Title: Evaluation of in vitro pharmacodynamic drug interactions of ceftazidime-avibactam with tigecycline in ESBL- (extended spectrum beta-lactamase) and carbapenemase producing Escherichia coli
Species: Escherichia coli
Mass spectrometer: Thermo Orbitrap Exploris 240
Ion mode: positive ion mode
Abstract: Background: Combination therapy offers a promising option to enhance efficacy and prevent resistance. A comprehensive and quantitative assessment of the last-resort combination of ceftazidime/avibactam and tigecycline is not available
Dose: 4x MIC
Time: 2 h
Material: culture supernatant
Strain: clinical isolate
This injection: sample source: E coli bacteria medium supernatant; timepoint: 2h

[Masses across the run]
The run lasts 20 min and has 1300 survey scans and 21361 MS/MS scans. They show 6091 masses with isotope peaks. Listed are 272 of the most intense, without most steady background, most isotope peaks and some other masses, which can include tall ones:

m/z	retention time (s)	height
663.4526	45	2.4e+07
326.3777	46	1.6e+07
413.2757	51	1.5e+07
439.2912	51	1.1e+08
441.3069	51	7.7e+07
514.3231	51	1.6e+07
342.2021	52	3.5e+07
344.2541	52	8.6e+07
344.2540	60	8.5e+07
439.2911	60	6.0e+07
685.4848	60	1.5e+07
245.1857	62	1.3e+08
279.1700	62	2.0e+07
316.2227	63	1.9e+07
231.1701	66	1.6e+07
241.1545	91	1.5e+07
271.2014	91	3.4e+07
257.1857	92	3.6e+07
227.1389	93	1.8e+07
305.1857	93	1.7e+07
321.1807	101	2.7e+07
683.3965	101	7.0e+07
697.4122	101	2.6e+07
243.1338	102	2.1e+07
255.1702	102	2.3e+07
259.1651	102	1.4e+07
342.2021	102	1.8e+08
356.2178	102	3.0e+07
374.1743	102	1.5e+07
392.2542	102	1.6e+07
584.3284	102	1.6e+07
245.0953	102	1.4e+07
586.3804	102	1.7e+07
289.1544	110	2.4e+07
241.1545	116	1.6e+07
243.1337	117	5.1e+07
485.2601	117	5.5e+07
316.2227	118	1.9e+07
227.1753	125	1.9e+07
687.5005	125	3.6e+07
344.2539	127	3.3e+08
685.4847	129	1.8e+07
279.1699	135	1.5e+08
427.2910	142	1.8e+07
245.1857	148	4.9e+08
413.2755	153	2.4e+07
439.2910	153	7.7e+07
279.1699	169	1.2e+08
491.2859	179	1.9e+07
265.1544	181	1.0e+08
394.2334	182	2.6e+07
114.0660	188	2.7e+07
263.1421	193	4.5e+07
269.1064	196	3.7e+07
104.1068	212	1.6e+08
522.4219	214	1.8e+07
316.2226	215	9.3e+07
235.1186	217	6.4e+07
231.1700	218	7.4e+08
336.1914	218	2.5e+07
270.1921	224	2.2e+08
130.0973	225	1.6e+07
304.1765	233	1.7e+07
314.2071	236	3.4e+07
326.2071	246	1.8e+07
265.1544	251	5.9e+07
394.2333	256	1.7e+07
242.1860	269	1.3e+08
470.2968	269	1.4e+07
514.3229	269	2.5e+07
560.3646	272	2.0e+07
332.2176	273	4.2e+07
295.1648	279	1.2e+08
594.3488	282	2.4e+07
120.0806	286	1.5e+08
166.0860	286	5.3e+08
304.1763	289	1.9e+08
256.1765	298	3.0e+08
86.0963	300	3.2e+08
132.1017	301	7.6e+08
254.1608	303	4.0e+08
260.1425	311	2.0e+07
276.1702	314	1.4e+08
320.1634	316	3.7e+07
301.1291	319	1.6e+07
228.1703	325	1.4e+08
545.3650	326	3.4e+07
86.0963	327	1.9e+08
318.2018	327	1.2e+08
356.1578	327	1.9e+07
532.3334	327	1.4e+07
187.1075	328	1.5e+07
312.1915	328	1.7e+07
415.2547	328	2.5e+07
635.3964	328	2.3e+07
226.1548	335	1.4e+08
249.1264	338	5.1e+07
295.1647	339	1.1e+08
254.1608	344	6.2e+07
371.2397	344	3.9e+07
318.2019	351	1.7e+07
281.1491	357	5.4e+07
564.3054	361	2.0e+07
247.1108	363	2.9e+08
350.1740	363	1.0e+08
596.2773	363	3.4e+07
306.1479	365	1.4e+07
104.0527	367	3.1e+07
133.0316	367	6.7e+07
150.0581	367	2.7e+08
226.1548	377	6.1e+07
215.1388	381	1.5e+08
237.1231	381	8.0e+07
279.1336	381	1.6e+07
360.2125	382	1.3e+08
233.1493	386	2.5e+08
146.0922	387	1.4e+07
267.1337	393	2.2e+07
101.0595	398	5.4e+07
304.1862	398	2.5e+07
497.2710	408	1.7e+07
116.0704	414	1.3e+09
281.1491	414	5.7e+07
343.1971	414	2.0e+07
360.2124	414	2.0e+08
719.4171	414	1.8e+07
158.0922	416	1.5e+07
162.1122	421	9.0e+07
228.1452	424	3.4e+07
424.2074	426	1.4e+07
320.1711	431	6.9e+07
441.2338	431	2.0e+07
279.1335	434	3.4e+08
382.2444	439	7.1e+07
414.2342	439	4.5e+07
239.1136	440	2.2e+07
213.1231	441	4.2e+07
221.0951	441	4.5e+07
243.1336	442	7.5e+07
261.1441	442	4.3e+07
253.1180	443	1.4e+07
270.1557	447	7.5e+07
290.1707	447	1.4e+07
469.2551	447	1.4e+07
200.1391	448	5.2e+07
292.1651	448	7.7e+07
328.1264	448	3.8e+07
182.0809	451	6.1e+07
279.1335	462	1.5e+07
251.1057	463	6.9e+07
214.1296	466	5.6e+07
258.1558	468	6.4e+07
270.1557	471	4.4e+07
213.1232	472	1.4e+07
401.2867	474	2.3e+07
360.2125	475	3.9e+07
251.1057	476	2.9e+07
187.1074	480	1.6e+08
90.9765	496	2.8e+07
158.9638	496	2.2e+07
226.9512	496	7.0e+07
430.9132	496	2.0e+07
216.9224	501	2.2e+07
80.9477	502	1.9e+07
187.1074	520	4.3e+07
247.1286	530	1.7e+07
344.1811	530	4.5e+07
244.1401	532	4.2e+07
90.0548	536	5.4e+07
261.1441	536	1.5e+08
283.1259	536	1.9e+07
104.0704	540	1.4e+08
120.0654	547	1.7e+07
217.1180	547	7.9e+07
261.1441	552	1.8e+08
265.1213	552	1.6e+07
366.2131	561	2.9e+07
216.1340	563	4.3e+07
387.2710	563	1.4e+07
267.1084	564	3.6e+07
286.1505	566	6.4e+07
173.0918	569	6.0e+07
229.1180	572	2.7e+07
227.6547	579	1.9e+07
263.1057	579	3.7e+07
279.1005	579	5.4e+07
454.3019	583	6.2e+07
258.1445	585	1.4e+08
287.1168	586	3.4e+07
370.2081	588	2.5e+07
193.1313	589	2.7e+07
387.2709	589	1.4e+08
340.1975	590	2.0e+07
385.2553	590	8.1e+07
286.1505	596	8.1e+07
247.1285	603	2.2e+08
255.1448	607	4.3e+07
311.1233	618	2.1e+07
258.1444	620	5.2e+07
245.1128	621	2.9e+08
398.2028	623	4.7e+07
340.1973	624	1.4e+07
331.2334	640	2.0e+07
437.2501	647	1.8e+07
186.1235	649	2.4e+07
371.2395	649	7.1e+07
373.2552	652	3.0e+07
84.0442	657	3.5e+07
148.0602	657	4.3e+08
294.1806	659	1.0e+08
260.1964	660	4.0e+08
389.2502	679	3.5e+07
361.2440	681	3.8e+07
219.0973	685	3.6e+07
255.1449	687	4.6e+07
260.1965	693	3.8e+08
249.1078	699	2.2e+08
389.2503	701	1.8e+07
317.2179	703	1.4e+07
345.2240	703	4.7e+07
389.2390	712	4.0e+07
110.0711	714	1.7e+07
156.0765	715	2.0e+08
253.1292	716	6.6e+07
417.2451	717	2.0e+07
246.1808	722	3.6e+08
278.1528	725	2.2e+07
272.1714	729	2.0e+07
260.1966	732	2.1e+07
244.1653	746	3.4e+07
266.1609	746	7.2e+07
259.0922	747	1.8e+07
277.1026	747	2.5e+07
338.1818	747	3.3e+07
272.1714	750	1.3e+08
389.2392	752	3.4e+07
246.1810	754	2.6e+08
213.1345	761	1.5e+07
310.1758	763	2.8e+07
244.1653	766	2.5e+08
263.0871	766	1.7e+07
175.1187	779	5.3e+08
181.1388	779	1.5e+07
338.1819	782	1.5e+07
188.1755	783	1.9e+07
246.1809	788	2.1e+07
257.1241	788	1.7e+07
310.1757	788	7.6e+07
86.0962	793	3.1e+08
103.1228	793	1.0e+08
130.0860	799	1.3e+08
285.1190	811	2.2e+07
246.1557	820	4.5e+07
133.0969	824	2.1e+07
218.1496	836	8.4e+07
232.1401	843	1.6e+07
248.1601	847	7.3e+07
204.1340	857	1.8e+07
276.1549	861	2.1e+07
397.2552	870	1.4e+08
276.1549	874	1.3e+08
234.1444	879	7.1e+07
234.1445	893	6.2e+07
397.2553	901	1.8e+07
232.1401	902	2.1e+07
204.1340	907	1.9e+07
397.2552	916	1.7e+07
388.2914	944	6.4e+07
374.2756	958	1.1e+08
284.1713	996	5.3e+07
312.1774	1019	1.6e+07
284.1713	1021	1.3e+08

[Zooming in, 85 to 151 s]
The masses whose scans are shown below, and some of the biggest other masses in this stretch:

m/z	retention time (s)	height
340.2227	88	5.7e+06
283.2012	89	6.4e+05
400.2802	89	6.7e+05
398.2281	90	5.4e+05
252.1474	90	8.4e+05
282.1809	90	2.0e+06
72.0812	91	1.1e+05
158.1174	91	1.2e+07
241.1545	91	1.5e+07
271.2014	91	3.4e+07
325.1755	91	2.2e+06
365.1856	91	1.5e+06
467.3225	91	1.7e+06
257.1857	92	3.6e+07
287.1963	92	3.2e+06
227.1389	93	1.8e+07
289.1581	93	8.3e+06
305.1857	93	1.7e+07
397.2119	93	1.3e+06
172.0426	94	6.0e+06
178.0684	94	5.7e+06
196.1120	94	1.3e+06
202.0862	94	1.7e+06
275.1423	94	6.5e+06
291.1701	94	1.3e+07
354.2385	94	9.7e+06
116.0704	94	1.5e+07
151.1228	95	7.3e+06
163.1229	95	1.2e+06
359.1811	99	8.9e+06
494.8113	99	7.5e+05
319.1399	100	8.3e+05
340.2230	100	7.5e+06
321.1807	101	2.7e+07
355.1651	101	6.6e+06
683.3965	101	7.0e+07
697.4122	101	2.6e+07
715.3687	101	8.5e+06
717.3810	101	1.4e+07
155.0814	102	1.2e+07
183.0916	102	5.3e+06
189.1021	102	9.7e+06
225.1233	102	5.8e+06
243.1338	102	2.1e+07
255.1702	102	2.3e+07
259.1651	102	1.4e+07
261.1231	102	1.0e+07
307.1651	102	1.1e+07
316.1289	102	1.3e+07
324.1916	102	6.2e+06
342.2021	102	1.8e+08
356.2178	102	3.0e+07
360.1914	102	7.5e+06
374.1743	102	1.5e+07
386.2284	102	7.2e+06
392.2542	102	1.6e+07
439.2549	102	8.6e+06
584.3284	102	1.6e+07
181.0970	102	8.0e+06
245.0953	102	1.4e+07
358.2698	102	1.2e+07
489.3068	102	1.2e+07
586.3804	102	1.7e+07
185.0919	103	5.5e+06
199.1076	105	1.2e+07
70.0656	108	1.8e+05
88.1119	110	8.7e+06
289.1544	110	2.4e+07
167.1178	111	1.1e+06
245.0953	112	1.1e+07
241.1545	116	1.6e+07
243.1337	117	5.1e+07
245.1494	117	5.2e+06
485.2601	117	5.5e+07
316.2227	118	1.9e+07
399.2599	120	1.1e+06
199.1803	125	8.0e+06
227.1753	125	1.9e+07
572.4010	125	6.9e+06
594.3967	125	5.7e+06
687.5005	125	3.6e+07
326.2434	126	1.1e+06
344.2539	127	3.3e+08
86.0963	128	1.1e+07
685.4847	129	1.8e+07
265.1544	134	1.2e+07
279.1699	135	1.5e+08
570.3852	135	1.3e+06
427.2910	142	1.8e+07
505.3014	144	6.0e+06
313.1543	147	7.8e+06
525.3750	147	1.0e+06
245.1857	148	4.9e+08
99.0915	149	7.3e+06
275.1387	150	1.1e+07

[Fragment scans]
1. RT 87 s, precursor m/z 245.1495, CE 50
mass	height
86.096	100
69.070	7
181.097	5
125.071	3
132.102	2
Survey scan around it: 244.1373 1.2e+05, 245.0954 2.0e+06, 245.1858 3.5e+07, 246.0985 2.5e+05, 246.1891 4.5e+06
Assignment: C11H21N2O4+; most likely C11H20N2O4 as [M+H]+. No structure assigned. Class: Carboxylic acids and derivatives. The spectrum may be mixed.
Assigned peaks: 69.070 C5H9+ (loss of C6H12N2O4); 86.096 C5H12N+ (loss of C6H9NO4); 181.097 C9H13N2O2+

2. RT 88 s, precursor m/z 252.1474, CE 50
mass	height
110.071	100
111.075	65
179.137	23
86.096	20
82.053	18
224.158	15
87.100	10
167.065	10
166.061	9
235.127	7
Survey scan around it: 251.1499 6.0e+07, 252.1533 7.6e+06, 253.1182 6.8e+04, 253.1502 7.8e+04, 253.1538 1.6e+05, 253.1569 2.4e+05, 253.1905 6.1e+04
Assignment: Small ions: 110.071 C5H8N3+, 86.096 C5H12N+. No formula scored well. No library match. The spectrum may be mixed.

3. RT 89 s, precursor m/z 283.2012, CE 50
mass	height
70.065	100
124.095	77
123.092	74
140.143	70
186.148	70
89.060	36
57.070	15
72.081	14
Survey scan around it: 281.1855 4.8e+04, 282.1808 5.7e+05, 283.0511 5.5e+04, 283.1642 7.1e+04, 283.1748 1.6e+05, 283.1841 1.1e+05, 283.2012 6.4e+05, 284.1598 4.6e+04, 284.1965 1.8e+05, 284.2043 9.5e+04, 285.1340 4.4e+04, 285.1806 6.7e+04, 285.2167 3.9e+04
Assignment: C15H27N2O3+; most likely C15H26N2O3 as [M+H]+. No structure assigned. Class: Carboxylic acids and derivatives.
Assigned peaks: 57.070 C4H9+; 70.065 C4H8N+; 72.081 C4H10N+; 123.092 C7H11N2+ (loss of C8H16O3); 140.143 C9H18N+ (loss of C6H9NO3); 186.148 C10H20NO2+ (loss of C5H7NO)

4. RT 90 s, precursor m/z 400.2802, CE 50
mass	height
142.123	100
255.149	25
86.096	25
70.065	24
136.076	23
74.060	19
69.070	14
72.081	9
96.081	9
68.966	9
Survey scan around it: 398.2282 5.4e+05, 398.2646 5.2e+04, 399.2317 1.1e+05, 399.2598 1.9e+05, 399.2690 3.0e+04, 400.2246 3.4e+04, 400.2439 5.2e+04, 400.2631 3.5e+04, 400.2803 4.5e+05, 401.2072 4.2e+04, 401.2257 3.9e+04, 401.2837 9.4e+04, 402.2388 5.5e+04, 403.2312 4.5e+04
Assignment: Tentative formulas, best first: C20H38N3O5+ 0.71. If right, neutral C20H37N3O5, [M+H]+. Assuming C20H38N3O5+: assigned product ions: 142.123 C8H16NO+, 136.076 C8H10NO+, 96.081 C6H10N+, 86.096 C5H12N+, 74.060 C3H8NO+, 72.081 C4H10N+, 70.065 C4H8N+, 69.070 C5H9+. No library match.

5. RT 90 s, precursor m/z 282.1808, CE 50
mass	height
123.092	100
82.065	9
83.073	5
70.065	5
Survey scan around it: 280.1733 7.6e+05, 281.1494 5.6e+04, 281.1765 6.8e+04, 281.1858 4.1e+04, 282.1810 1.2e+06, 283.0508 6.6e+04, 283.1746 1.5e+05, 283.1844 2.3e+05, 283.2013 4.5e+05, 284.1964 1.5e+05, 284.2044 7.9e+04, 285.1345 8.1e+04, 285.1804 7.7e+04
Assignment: C14H24N3O3+; most likely C14H23N3O3 as [M+H]+. No structure assigned. Class: Carboxylic acids and derivatives.
Assigned peaks: 70.065 C4H8N+; 82.065 C5H8N+; 123.092 C7H11N2+ (loss of C7H13NO3)

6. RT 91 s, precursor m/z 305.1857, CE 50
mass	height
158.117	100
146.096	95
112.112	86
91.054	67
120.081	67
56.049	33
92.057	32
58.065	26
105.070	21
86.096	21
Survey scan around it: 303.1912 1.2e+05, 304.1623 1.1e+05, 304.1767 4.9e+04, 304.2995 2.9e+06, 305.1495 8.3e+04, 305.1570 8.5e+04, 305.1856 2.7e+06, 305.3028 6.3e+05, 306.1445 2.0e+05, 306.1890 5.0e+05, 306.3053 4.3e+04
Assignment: Best ion formula, uncertain: C17H25N2O3+. Class: Carboxylic acids and derivatives.
Candidates, with the chance of each: Ethylaminobenzylmethylcarbonyl group, CCCCC(C(=O)O)N1CCNC(Cc2ccccc2)C1=O as [M+H]+ 22%; CC(C)CC(NCCNC(Cc1ccccc1)C(=O)O)C(=O)O as [M+H-H2O]+ (in silico) 4%; something else 74%
Assigned peaks: 56.049 C3H6N+; 58.065 C3H8N+; 86.096 C5H12N+; 91.054 C7H7+; 105.070 C8H9+; 112.112 C7H14N+ (loss of C10H11NO3); 120.081 C8H10N+ (loss of C9H15NO3); 146.096 C10H12N+ (loss of C7H13NO3); 158.117 C8H16NO2+ (loss of C9H9NO)

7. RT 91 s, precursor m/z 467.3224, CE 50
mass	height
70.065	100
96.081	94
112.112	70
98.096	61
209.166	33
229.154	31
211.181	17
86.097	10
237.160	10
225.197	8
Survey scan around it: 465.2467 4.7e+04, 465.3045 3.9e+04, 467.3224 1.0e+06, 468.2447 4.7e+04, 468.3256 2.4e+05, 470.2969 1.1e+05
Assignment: Tentative formulas, best first: C24H43N4O5+ 0.80. If right, neutral C24H42N4O5, [M+H]+. Assuming C24H43N4O5+: fragments: 237.160 C13H21N2O2+, 229.154 C11H21N2O3+, 112.112 C7H14N+, 98.096 C6H12N+, 96.081 C6H10N+, 86.097 C5H12N+, 70.065 C4H8N+. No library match.

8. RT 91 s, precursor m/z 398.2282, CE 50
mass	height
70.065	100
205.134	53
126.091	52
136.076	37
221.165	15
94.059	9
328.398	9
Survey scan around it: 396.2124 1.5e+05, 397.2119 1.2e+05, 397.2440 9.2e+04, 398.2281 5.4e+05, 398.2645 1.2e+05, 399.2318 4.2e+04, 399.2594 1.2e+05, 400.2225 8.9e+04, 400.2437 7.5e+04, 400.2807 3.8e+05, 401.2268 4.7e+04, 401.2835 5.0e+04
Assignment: Best ion formula, uncertain: C19H32N3O6+.
Candidates for C19H31N3O6 [M+H]+, with the chance of each: CCCNC(=O)C1OC1C(=O)NC(C(=O)N1CCCC1C(=O)OC)C(C)CC 10%; something else 90%
Assigned peaks: 70.065 C4H8N+; 126.091 C7H12NO+; 136.076 C8H10NO+; 205.134 C12H17N2O+ (loss of C7H15NO5); 221.165 C13H21N2O+ (loss of C6H11NO5)

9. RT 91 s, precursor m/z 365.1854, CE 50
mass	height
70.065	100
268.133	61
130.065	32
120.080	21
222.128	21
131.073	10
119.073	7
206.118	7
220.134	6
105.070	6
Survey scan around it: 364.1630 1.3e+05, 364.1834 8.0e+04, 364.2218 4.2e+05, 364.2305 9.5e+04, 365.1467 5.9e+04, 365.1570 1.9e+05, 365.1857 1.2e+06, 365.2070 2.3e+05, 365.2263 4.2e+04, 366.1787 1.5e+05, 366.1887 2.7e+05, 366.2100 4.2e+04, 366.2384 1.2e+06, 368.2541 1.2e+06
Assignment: C22H25N2O3+; most likely C22H24N2O3 as [M+H]+. No structure assigned. Class: Carboxylic acids and derivatives.
Assigned peaks: 70.065 C4H8N+; 105.070 C8H9+; 120.080 C8H10N+; 130.065 C9H8N+; 206.118 C12H16NO2+ (loss of C10H9NO); 220.134 C13H18NO2+ (loss of C9H7NO); 222.128 C16H16N+ (loss of C6H9NO3); 268.133 C17H18NO2+ (loss of C5H7NO)

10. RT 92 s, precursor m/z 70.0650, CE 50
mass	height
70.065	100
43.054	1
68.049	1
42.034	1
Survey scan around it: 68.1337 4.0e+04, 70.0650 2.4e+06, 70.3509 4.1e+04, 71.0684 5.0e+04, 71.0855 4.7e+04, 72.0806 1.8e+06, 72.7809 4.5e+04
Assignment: C4H8N+; most likely C4H7N as [M+H]+. No structure assigned.
Candidates for C4H7N [M+H]+, with the chance of each: 1-Pyrroline, C1=NCCC1 19%; something else 81%
Assigned peaks: 42.034 C2H4N+ (loss of C2H4); 43.054 C3H7+ (loss of HCN); 70.065 C4H8N+ precursor

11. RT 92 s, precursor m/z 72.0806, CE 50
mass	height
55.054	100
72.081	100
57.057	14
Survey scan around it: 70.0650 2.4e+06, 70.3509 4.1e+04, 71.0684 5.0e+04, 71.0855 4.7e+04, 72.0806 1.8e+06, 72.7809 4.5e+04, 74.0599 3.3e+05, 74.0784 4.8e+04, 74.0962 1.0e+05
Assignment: The ion is C4H10N+. May be an in-source fragment.
Assigned peaks: 55.054 C4H7+ (loss of NH3); 72.081 C4H10N+ precursor

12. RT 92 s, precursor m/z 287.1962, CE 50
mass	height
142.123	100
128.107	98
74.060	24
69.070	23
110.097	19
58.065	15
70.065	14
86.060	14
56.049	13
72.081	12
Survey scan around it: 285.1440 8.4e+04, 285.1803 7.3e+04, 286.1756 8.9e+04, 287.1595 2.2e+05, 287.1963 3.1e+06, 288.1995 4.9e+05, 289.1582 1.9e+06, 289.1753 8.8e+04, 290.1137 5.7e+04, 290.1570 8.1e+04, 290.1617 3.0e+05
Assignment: C14H27N2O4+; most likely C14H26N2O4 as [M+H]+. No structure assigned. Class: Carboxylic acids and derivatives.
Assigned peaks: 56.049 C3H6N+; 58.065 C3H8N+; 69.070 C5H9+; 70.065 C4H8N+; 72.081 C4H10N+; 74.060 C3H8NO+; 86.060 C4H8NO+; 110.097 C7H12N+ (loss of C7H15NO4); 128.107 C7H14NO+ (loss of C7H13NO3); 142.123 C8H16NO+ (loss of C6H11NO3)

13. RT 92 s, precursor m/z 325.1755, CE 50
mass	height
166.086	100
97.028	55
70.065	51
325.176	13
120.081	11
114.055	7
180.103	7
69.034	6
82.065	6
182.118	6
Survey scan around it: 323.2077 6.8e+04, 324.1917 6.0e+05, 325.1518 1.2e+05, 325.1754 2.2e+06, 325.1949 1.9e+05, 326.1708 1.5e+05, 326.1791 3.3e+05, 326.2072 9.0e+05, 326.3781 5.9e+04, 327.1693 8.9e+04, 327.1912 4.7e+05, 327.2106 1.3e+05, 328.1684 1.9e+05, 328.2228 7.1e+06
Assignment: C16H25N2O5+; most likely C16H24N2O5 as [M+H]+. No structure assigned.
Assigned peaks: 69.034 C4H5O+; 70.065 C4H8N+; 82.065 C5H8N+; 97.028 C5H5O2+; 114.055 C5H8NO2+; 120.081 C8H10N+; 166.086 C9H12NO2+ (loss of C7H13NO3); 325.176 C16H25N2O5+ precursor

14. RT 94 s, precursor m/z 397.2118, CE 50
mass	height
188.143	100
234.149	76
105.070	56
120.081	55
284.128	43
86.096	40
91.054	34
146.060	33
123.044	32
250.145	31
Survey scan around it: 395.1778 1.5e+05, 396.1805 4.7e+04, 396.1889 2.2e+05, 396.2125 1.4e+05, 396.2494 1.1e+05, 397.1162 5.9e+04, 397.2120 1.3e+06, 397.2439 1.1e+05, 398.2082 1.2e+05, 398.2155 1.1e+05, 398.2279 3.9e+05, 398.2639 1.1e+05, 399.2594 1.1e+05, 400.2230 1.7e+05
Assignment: Best ion formula, uncertain: C23H29N2O4+.
Assigned peaks: 86.096 C5H12N+; 91.054 C7H7+; 105.070 C8H9+; 120.081 C8H10N+; 123.044 C7H7O2+; 146.060 C9H8NO+; 188.143 C13H18N+; 234.149 C14H20NO2+ (loss of C9H9NO2); 284.128 C17H18NO3+ (loss of C6H11NO)

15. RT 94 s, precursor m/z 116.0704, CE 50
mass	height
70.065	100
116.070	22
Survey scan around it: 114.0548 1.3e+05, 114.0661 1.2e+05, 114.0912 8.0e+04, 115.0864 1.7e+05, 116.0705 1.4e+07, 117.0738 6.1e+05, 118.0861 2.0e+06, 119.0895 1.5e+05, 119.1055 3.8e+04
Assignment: C5H10NO2+; most likely C5H9NO2 as [M+H]+. No structure assigned. Class: Carboxylic acids and derivatives. A better scan would help confirm this.
Candidates for C5H9NO2 [M+H]+, with the chance of each: Proline, O=C(O)C1CCCN1 33%; something else 67%
Assigned peaks: 70.065 C4H8N+ (loss of CH2O2); 116.070 C5H10NO2+ precursor

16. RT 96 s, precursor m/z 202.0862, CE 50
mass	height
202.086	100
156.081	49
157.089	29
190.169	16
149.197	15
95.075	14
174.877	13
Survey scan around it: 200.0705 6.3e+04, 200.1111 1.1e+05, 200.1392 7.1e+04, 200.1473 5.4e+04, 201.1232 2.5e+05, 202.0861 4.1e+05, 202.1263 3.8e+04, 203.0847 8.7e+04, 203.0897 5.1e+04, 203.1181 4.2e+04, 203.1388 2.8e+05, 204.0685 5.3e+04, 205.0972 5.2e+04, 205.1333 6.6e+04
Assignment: Best ion formula, uncertain: C12H12NO2+.
Assigned peaks: 156.081 C11H10N+ (loss of CH2O2); 157.089 C11H11N+•; 202.086 C12H12NO2+ precursor

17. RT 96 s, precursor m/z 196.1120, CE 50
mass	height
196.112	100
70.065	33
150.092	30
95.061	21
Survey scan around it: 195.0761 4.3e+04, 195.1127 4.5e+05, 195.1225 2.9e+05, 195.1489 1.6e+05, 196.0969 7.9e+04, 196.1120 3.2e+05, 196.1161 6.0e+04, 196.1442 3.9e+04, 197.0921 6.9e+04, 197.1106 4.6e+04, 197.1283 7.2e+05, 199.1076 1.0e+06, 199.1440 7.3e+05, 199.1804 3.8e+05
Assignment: The ion is C14H14N+. A better scan would help confirm this.

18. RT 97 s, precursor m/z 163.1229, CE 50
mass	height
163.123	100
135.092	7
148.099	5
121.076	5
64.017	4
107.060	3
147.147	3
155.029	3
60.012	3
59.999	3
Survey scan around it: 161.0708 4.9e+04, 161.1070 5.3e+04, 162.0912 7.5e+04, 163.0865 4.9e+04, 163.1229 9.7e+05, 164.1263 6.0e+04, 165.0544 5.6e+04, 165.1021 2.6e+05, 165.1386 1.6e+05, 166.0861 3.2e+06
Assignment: Best ion formula, uncertain: C10H15N2+.
Assigned peaks: 107.060 C6H7N2+ (loss of C4H8); 121.076 C7H9N2+ (loss of C3H6); 135.092 C8H11N2+ (loss of C2H4); 148.099 C9H12N2+•; 163.123 C10H15N2+ precursor

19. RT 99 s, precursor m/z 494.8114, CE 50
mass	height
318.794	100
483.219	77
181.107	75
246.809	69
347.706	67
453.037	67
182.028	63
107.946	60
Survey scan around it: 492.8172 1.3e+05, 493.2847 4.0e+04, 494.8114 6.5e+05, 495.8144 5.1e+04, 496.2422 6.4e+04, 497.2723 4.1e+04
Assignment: Reads as inorganic or metal-containing ion. A better scan would help confirm this.

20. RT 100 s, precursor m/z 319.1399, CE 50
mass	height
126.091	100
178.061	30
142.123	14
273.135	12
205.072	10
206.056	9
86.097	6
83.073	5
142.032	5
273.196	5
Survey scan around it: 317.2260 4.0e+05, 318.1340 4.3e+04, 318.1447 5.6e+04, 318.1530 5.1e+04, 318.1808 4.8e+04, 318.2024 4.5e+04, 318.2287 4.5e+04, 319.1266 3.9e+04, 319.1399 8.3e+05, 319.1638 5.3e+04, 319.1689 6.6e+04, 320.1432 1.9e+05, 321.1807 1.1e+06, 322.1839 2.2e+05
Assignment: Best ion formula, uncertain: C15H19N4O4+. The call may need more than this one scan.
Candidates for C15H18N4O4 [M+H]+, with the chance of each: YH dipeptide, NC(Cc1ccc(O)cc1)C(=O)NC(Cc1cnc[nH]1)C(=O)O 54%; something else 46%
Assigned peaks: 86.097 C5H12N+; 126.091 C7H12NO+ (loss of C8H7N3O3); 178.061 C8H8N3O2+ (loss of C7H11NO2); 205.072 C9H9N4O2+ (loss of C6H10O2); 206.056 C9H8N3O3+ (loss of C6H11NO); 273.135 C14H17N4O2+ (loss of CH2O2)

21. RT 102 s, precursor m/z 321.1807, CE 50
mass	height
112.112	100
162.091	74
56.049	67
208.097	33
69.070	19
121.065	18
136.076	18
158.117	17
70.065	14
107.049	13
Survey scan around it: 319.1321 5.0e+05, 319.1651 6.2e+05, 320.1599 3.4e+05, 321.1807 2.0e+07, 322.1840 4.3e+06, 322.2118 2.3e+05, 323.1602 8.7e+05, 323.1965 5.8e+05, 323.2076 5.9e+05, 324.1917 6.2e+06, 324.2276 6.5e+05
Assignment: C17H25N2O4+; most likely C17H24N2O4 as [M+H]+. No structure assigned. Class: Carboxylic acids and derivatives.
Assigned peaks: 56.049 C3H6N+; 69.070 C5H9+; 70.065 C4H8N+; 107.049 C7H7O+; 112.112 C7H14N+; 121.065 C8H9O+; 136.076 C8H10NO+ (loss of C9H15NO3); 158.117 C8H16NO2+ (loss of C9H9NO2); 162.091 C10H12NO+ (loss of C7H13NO3); 208.097 C11H14NO3+ (loss of C6H11NO)

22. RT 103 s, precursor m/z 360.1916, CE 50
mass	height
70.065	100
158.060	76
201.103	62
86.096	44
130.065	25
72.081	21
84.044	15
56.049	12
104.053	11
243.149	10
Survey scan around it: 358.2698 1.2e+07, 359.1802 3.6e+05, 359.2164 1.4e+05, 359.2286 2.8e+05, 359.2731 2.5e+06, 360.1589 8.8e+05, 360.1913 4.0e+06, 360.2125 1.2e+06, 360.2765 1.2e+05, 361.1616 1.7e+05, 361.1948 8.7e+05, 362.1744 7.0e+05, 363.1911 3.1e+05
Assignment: C19H26N3O4+; most likely C19H25N3O4 as [M+H]+. No structure assigned.
Assigned peaks: 56.049 C3H6N+; 70.065 C4H8N+; 72.081 C4H10N+; 84.044 C4H6NO+; 86.096 C5H12N+; 130.065 C9H8N+; 158.060 C10H8NO+; 201.103 C12H13N2O+ (loss of C7H13NO3); 243.149 C15H19N2O+ (loss of C4H7NO3)

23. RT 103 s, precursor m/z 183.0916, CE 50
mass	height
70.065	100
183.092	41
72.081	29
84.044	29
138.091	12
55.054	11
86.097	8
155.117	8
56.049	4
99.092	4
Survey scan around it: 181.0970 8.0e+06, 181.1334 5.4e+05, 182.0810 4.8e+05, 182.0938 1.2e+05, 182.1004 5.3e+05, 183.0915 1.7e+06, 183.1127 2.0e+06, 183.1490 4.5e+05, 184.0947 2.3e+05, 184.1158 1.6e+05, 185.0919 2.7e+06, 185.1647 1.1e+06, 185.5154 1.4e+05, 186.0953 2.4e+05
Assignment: The ion is C12H11N2+. The spectrum may be mixed.

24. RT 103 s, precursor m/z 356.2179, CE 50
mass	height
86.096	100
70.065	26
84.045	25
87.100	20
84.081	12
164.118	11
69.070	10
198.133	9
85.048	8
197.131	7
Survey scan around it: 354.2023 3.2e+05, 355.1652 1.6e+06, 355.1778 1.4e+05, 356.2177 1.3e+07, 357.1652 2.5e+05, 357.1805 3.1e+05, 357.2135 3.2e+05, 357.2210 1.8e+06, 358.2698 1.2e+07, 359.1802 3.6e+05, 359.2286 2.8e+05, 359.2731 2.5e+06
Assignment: C17H30N3O5+; most likely C17H29N3O5 as [M+H]+. No structure assigned.
Assigned peaks: 69.070 C5H9+; 70.065 C4H8N+; 84.045 C4H6NO+; 84.081 C5H10N+; 86.096 C5H12N+; 164.118 C9H14N3+ (loss of C8H16O5)

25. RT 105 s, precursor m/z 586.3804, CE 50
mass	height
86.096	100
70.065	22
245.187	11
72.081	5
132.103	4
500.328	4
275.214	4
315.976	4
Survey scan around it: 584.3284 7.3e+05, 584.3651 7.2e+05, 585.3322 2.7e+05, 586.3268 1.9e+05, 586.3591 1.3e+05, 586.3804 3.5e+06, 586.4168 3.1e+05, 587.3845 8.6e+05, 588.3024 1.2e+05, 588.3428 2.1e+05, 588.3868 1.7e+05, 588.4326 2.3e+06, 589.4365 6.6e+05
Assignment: Best ion formula, uncertain: C28H52N5O8+.
Assigned peaks: 70.065 C4H8N+; 72.081 C4H10N+; 86.096 C5H12N+; 132.103 C6H14NO2+; 245.187 C12H25N2O3+

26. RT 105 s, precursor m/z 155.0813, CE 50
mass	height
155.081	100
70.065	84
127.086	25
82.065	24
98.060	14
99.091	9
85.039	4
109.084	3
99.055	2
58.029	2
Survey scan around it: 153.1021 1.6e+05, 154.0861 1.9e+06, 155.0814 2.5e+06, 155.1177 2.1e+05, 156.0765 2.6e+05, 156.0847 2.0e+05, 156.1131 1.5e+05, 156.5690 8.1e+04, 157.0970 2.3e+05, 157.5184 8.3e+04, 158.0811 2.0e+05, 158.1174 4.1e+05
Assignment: [M+H]+ of C7H10N2O2; a weak lead is Cyclo-prolylglycine, O=C1NCC(=O)N2CCCC12 or something close to it. Class: Carboxylic acids and derivatives.
Assigned peaks: 70.065 C4H8N+ (loss of C3H3NO2); 82.065 C5H8N+ (loss of C2H3NO2); 85.039 C3H5N2O+ (loss of C4H6O); 98.060 C5H8NO+ (loss of C2H3NO); 99.091 C5H11N2+ (loss of C2O2); 127.086 C6H11N2O+ (loss of CO); 155.081 C7H11N2O2+ precursor

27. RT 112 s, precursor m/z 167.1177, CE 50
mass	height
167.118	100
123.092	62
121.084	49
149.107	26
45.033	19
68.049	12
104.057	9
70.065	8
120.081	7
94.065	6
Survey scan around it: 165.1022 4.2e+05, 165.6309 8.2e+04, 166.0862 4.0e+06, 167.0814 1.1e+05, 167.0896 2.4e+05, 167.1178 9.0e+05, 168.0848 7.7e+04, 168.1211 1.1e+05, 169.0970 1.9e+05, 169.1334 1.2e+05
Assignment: C9H15N2O+; most likely C9H14N2O as [M+H]+. No structure assigned.
Assigned peaks: 45.033 C2H5O+ (loss of C7H10N2); 68.049 C4H6N+ (loss of C5H9NO); 70.065 C4H8N+ (loss of C5H7NO); 94.065 C6H8N+ (loss of C3H7NO); 120.081 C8H10N+ (loss of CH5NO); 123.092 C7H11N2+ (loss of C2H4O); 149.107 C9H13N2+ (loss of H2O); 167.118 C9H15N2O+ precursor

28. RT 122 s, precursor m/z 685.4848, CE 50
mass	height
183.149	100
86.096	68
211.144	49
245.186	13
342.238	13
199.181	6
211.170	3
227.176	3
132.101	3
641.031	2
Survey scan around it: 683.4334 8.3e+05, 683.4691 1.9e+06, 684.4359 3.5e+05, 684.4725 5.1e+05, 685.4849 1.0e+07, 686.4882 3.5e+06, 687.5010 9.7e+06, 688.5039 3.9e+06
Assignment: Small ions: 86.096 C5H12N+. No formula scored well. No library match.

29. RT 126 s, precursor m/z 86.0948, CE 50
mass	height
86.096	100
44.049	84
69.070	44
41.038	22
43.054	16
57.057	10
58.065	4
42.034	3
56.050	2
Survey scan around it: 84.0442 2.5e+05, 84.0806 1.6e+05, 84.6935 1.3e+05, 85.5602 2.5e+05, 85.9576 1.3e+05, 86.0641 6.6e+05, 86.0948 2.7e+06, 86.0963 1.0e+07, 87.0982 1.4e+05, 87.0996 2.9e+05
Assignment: C5H12N+; most likely C5H11N as [M+H]+. No structure assigned.
Candidates for C5H11N [M+H]+, with the chance of each: Piperidine, C1CCNCC1 11%; something else 89%
Assigned peaks: 41.038 C3H5+ (loss of C2H7N); 43.054 C3H7+ (loss of C2H5N); 44.049 C2H6N+ (loss of C3H6); 58.065 C3H8N+ (loss of C2H4); 69.070 C5H9+ (loss of NH3); 86.096 C5H12N+ precursor

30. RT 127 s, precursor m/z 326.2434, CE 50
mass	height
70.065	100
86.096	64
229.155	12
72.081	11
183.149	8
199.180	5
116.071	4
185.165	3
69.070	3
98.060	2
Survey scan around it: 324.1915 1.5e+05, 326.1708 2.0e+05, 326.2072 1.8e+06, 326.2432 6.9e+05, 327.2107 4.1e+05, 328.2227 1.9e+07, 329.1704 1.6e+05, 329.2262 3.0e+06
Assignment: Best ion formula, uncertain: C17H32N3O3+. The spectrum may be mixed.
Assigned peaks: 70.065 C4H8N+; 72.081 C4H10N+; 86.096 C5H12N+; 116.071 C5H10NO2+; 183.149 C10H19N2O+ (loss of C7H13NO2); 199.180 C11H23N2O+ (loss of C6H9NO2); 229.155 C11H21N2O3+ (loss of C6H11N)

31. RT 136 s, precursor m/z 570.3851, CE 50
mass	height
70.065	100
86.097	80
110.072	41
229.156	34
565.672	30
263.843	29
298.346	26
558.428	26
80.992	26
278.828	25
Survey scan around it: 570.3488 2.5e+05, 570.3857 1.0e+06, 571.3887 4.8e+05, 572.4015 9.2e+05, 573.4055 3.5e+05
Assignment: Small ions: 86.097 C5H12N+, 70.065 C4H8N+. No formula scored well. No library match.

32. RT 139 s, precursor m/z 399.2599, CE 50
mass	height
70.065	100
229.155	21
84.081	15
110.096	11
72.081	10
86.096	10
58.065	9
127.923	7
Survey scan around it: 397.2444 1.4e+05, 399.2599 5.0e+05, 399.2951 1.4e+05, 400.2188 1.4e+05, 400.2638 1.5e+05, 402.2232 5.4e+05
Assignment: [M+H]+ of C19H34N4O5; a weak lead is CCC(C)C(NC(=O)C1CCCN1C(=O)C(NC(=O)C(C)N)C(C)C)C(=O)O or something close to it.
Candidates for C19H34N4O5 [M+H]+, with the chance of each: CCC(C)C(NC(=O)C1CCCN1C(=O)C(NC(=O)C(C)N)C(C)C)C(=O)O 19%; CC(C)CC(NC(=O)C1CCCN1C(=O)C(NC(=O)C(C)N)C(C)C)C(=O)O (in silico) 3%; something else 78%
Assigned peaks: 58.065 C3H8N+; 70.065 C4H8N+; 72.081 C4H10N+; 84.081 C5H10N+; 86.096 C5H12N+; 110.096 C7H12N+; 229.155 C11H21N2O3+ (loss of C8H14N2O2)

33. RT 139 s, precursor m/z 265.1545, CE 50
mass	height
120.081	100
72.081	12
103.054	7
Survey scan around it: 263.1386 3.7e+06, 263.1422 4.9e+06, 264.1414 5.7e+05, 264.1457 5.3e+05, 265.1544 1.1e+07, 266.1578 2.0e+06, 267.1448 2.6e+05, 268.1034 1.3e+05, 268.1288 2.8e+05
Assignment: [M+H]+ of C14H20N2O3; probably Phenylalanylvaline, CC(C)C(NC(=O)C(N)Cc1ccccc1)C(=O)O or a near isomer. Class: Carboxylic acids and derivatives.
Assigned peaks: 72.081 C4H10N+ (loss of C10H11NO3); 103.054 C8H7+ (loss of C6H14N2O3); 120.081 C8H10N+ (loss of C6H11NO3)

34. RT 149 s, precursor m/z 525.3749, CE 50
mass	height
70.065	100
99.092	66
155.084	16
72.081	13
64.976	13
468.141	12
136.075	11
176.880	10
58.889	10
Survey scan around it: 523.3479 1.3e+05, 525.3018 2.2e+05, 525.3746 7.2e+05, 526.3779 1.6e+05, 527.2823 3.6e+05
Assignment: Small ions: 136.075 C8H10NO+, 99.092 C5H11N2+, 72.081 C4H10N+, 70.065 C4H8N+. No formula scored well. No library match.

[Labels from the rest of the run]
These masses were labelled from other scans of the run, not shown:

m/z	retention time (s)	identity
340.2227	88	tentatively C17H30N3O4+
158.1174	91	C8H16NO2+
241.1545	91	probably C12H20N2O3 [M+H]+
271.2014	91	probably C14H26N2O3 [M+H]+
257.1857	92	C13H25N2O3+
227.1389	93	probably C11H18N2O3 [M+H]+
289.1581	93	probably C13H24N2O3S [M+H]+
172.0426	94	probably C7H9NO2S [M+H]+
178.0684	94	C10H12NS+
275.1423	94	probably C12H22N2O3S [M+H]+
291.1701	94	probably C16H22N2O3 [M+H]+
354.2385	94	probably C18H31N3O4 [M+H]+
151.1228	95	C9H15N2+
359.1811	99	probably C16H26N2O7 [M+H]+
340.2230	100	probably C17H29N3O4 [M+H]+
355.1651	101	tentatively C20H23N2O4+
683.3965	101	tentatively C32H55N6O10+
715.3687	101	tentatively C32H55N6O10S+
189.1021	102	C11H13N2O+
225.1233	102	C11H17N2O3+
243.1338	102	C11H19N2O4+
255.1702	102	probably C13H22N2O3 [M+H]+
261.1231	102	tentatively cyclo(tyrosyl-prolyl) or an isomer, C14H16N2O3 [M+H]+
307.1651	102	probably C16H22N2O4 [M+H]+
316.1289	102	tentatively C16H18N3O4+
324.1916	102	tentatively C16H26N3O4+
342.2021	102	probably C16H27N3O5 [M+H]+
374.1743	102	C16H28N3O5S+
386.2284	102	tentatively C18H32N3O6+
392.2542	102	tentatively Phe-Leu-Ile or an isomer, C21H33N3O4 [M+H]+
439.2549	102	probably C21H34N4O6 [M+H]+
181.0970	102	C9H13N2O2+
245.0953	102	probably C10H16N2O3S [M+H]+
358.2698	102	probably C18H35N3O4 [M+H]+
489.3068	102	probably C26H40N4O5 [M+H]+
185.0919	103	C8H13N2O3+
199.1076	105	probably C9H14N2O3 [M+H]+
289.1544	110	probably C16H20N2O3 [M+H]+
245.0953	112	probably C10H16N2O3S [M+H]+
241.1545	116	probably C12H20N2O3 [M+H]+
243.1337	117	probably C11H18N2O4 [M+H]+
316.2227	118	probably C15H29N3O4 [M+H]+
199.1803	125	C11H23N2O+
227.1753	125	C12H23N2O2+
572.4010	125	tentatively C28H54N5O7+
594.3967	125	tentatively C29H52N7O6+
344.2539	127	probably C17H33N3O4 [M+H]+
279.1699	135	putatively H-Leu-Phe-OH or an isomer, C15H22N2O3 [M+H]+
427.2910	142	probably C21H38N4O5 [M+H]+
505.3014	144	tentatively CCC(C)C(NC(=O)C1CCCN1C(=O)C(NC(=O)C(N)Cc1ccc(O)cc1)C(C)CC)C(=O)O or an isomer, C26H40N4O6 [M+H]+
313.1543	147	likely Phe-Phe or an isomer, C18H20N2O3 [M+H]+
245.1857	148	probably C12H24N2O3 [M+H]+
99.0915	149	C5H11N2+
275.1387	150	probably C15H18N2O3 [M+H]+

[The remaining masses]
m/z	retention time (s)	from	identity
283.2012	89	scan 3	probably C15H26N2O3 [M+H]+
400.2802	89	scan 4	unknown
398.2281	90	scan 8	tentatively C19H32N3O6+
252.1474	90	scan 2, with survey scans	probably an isotope peak of 251.1500
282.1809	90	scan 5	probably C14H23N3O3 [M+H]+
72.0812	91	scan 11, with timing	C4H10N+, probably an in-source fragment of the molecule that gives 287.1963 (C14H26N2O4)
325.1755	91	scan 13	probably C16H24N2O5 [M+H]+
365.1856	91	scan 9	probably C22H24N2O3 [M+H]+
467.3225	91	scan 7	unknown
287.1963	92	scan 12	probably C14H26N2O4 [M+H]+
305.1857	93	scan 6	tentatively C17H25N2O3+
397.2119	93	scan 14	tentatively C23H29N2O4+
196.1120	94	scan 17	probably C14H14N+
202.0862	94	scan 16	tentatively C12H12NO2+
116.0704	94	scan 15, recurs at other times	probably C5H9NO2 [M+H]+ (perhaps background, or a peak's tail)
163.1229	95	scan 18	tentatively C10H15N2+
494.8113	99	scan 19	probably an inorganic or metal-containing ion
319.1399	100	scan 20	tentatively C15H19N4O4+
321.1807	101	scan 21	probably C17H24N2O4 [M+H]+
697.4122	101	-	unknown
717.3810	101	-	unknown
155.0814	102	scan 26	tentatively Cyclo-prolylglycine or an isomer, C7H10N2O2 [M+H]+
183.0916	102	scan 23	probably C12H11N2+ (the spectrum may be mixed)
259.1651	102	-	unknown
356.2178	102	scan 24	probably C17H29N3O5 [M+H]+
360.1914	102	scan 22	probably C19H25N3O4 [M+H]+
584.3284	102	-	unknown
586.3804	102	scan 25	tentatively C28H52N5O8+
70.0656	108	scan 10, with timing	C4H8N+, probably an in-source fragment of the molecule that gives 167.1178 (C9H14N2O)
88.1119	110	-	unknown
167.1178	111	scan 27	probably C9H14N2O [M+H]+
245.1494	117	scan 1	probably C11H20N2O4 [M+H]+ (the spectrum may be mixed)
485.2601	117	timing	probably [2M+H]+ of the molecule that gives 243.1337 (C11H18N2O4)
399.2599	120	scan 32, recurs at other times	tentatively CCC(C)C(NC(=O)C1CCCN1C(=O)C(NC(=O)C(C)N)C(C)C)C(=O)O or an isomer, C19H34N4O5 [M+H]+ (perhaps background, or a peak's tail)
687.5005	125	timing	probably [2M+H]+ of the molecule that gives 344.2539 (C17H33N3O4)
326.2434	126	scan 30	tentatively C17H32N3O3+ (the spectrum may be mixed)
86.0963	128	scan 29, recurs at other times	probably C5H11N [M+H]+ (perhaps background, or a peak's tail)
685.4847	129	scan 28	unknown
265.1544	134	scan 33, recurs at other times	likely Phenylalanylvaline or an isomer, C14H20N2O3 [M+H]+ (perhaps background, or a peak's tail)
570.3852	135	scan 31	unknown
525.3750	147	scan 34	unknown

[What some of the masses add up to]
- At 92 s, 2 masses probably come from one molecule, C14H26N2O4: 287.1963 [M+H]+ and 72.0812 fragment.
- At 111 s, 2 masses probably come from one molecule, C9H14N2O: 167.1178 [M+H]+ and 70.0656 fragment.
- At 117 s, 2 masses probably come from one molecule, C11H18N2O4: 243.1337 [M+H]+ and 485.2601 [2M+H]+.
- At 127 s, 2 masses probably come from one molecule, C17H33N3O4: 344.2539 [M+H]+ and 687.5005 [2M+H]+.